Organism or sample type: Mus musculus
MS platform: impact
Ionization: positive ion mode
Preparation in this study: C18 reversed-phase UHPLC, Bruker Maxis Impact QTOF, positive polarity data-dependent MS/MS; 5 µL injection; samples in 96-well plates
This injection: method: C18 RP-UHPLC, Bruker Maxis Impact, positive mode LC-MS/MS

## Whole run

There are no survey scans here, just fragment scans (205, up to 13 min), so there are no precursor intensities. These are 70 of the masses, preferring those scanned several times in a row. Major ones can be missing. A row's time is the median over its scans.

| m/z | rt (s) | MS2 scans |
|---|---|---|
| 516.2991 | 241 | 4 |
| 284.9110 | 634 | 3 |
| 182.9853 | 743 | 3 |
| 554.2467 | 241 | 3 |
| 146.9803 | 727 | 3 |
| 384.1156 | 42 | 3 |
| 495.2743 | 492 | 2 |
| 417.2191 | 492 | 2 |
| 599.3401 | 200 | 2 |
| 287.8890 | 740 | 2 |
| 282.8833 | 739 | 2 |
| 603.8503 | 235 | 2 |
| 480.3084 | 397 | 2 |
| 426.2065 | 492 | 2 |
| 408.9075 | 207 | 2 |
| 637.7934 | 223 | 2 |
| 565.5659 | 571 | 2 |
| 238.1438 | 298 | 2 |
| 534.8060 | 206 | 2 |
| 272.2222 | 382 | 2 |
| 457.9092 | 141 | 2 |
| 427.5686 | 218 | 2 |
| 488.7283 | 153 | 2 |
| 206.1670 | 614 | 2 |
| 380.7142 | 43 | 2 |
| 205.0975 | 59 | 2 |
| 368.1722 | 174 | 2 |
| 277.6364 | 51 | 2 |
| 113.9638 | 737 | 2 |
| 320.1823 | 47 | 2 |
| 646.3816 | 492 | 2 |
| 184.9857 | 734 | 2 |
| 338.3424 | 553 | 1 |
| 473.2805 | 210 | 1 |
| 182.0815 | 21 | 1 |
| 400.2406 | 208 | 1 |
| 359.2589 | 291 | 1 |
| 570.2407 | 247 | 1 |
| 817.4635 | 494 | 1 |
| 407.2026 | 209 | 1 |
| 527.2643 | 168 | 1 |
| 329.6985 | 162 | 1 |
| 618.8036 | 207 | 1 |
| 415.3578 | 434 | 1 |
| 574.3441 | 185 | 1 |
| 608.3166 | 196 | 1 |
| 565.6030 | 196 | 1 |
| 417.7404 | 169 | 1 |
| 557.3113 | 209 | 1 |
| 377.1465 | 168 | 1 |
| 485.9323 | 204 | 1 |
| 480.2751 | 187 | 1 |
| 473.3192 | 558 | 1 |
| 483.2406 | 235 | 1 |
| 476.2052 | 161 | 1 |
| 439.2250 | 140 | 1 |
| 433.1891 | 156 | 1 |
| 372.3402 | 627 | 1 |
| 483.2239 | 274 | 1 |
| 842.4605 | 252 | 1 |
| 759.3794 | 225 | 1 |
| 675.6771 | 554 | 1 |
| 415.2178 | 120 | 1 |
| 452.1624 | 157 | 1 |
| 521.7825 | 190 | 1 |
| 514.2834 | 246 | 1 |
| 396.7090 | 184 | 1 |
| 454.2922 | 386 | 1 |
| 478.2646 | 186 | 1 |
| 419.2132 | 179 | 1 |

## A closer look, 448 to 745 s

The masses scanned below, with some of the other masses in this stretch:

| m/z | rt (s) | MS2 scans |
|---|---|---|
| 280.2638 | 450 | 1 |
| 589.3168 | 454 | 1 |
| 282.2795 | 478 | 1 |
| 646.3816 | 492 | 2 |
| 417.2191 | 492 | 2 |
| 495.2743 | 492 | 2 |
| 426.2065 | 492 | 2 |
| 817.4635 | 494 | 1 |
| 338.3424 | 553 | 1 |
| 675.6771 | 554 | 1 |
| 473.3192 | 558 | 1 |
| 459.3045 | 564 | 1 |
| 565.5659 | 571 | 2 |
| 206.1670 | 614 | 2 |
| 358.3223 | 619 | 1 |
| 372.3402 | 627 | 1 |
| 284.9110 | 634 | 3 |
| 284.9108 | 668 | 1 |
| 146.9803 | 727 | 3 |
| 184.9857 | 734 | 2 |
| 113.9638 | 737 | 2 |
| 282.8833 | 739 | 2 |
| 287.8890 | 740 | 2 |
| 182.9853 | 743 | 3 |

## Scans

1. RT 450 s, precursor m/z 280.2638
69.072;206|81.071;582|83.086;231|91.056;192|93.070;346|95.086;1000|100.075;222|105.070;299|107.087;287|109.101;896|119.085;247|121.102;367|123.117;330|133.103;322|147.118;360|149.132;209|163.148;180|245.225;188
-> Tentatively the lipid FA 18:2 amide (C18H33NO, [M+H]+).
Annotated peaks: 81.071 C6H9+ (loss of C12H25NO) | 83.086 C6H11+ (loss of C12H23NO) | 93.070 C7H9+ (loss of C11H25NO) | 95.086 C7H11+ (loss of C11H23NO) | 100.075 C5H10NO+ (loss of C13H24) | 105.070 C8H9+ | 107.087 C8H11+ (loss of C10H23NO) | 109.101 C8H13+ (loss of C10H21NO) | 119.085 C9H11+ | 121.102 C9H13+ (loss of C9H21NO) | 123.117 C9H15+ (loss of C9H19NO) | 147.118 C11H15+ | 149.132 C11H17+ (loss of C7H17NO) | 163.148 C12H19+ (loss of C6H15NO)

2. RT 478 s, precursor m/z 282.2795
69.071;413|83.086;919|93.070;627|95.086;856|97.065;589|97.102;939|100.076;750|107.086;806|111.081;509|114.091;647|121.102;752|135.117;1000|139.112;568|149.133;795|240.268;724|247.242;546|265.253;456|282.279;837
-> Tentatively the lipid FA 18:1 amide (C18H35NO, [M+H]+).
Annotated peaks: 83.086 C6H11+ (loss of C12H25NO) | 93.070 C7H9+ | 95.086 C7H11+ (loss of C11H25NO) | 97.065 C6H9O+ (loss of C12H27N) | 97.102 C7H13+ (loss of C11H23NO) | 100.076 C5H10NO+ (loss of C13H26) | 107.086 C8H11+ | 111.081 C7H11O+ (loss of C11H25N) | 114.091 C6H12NO+ (loss of C12H24) | 121.102 C9H13+ | 135.117 C10H15+ | 139.112 C9H15O+ (loss of C9H21N) | 149.133 C11H17+ | 240.268 C16H34N+ (loss of C2H2O) | 247.242 C18H31+ (loss of H2O + NH3) | 265.253 C18H33O+ (loss of NH3) | 282.279 C18H36NO+ precursor

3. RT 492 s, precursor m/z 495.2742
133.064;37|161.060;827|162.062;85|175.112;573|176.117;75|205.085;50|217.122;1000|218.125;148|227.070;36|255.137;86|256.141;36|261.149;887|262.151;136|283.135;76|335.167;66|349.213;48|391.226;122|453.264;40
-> Best ion formula, uncertain: C30H39O6+.
Annotated peaks: 161.060 C10H9O2+ | 175.112 C12H15O+ | 205.085 C12H13O3+ | 217.122 C14H17O2+ | 255.137 C17H19O2+ | 261.149 C16H21O3+ | 391.226 C26H31O3+ (loss of C4H8O3) | 453.264 C28H37O5+ (loss of C2H2O)

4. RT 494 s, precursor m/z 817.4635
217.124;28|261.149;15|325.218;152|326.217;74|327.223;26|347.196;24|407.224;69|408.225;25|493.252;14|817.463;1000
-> Best ion formula, uncertain: C50H66NaO8+. A better scan would help confirm this.

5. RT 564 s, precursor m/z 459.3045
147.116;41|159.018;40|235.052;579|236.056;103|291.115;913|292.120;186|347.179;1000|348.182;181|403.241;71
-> Ion C28H44O3P+, likely [M+H]+ of C28H43O3P; structure open. Likely class: Benzene and substituted derivatives.
Candidates for C28H43O3P [M+H]+, with the chance of each: bis(2,4-ditert-butylphenyl) hydrogen phosphite, CC(C)(C)c1ccc(OP(O)Oc2ccc(C(C)(C)C)cc2C(C)(C)C)c(C(C)(C)C)c1 (0.49) | bis(3,5-ditert-butylphenyl) hydrogen phosphite, CC(C)(C)c1cc(OP(O)Oc2cc(C(C)(C)C)cc(C(C)(C)C)c2)cc(C(C)(C)C)c1 (0.03) | bis(3,4-ditert-butylphenyl) hydrogen phosphite, CC(C)(C)c1ccc(OP(O)Oc2ccc(C(C)(C)C)c(C(C)(C)C)c2)cc1C(C)(C)C (0.03) | not listed (0.45)
Annotated peaks: 147.116 C11H15+ | 235.052 C12H12O3P+ | 291.115 C16H20O3P+ (loss of C12H24) | 403.241 C24H36O3P+ (loss of C4H8)

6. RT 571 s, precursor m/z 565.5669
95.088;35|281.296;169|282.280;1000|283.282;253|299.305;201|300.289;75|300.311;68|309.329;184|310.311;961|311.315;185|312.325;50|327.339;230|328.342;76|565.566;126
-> [M+H]+ of C36H72N2O2; probably N-[2-(hexadecanoylamino)ethyl]octadecanamide, CCCCCCCCCCCCCCCCCC(=O)NCCNC(=O)CCCCCCCCCCCCCCC or a near isomer. Likely class: Fatty Acyls.
Annotated peaks: 281.296 C18H37N2+ | 282.280 C18H36NO+ | 300.289 C18H38NO2+ | 310.311 C20H40NO+ | 565.566 C36H73N2O2+ precursor

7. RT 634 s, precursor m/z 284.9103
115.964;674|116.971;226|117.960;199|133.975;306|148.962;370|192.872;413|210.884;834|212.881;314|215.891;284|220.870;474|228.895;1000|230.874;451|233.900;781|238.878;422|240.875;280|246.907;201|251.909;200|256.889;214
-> Reads as inorganic or metal-containing ion.

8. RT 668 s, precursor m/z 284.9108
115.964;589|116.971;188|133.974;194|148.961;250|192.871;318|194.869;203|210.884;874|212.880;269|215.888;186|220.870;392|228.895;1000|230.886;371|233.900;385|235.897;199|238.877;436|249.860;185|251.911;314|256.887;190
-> Reads as inorganic or metal-containing ion.

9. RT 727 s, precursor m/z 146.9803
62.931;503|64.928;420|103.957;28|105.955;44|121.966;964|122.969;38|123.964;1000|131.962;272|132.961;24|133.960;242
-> Reads as inorganic or metal-containing ion.

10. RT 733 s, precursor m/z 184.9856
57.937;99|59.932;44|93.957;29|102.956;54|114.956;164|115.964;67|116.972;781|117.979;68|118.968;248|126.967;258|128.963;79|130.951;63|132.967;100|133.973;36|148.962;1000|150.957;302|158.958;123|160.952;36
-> Reads as inorganic or metal-containing ion.

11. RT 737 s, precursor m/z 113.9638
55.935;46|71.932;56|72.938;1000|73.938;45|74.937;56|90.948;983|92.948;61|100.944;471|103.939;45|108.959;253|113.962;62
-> Reads as inorganic or metal-containing ion.

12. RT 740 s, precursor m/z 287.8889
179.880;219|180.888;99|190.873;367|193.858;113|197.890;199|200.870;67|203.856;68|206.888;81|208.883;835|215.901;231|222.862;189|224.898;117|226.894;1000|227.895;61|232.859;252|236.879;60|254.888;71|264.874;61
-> Reads as inorganic or metal-containing ion.

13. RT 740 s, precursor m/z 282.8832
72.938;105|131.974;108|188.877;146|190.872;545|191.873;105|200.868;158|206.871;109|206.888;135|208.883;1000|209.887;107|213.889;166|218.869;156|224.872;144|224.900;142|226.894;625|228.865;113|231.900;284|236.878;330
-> Reads as inorganic or metal-containing ion.

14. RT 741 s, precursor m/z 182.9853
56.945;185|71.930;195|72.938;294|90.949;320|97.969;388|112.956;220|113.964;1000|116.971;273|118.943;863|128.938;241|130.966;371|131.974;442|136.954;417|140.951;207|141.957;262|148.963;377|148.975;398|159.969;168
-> Reads as inorganic or metal-containing ion.

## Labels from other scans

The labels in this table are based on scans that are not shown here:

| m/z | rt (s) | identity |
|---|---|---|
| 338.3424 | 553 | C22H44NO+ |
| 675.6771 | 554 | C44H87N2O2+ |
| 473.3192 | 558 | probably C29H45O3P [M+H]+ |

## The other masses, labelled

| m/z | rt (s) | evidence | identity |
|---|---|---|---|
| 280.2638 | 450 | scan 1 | tentatively FA 18:2 amide, C18H33NO [M+H]+ |
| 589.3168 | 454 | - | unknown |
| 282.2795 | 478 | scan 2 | tentatively FA 18:1 amide, C18H35NO [M+H]+, usually a lab contaminant |
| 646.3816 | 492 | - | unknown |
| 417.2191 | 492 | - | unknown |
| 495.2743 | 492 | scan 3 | tentatively C30H39O6+ |
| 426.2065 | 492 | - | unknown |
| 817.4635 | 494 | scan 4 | tentatively C50H66NaO8+ |
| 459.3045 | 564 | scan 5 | probably C28H43O3P [M+H]+ |
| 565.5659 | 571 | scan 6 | likely N-[2-(hexadecanoylamino)ethyl]octadecanamide or an isomer, C36H72N2O2 [M+H]+, usually a lab contaminant |
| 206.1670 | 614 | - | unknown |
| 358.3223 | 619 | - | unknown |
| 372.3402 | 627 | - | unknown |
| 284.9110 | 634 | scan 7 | probably an inorganic or metal-containing ion |
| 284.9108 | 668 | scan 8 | probably an inorganic or metal-containing ion |
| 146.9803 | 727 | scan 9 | probably an inorganic or metal-containing ion |
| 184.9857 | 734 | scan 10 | probably an inorganic or metal-containing ion |
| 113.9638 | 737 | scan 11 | probably an inorganic or metal-containing ion |
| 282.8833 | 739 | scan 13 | probably an inorganic or metal-containing ion |
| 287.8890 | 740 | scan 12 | probably an inorganic or metal-containing ion |
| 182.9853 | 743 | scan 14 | probably an inorganic or metal-containing ion |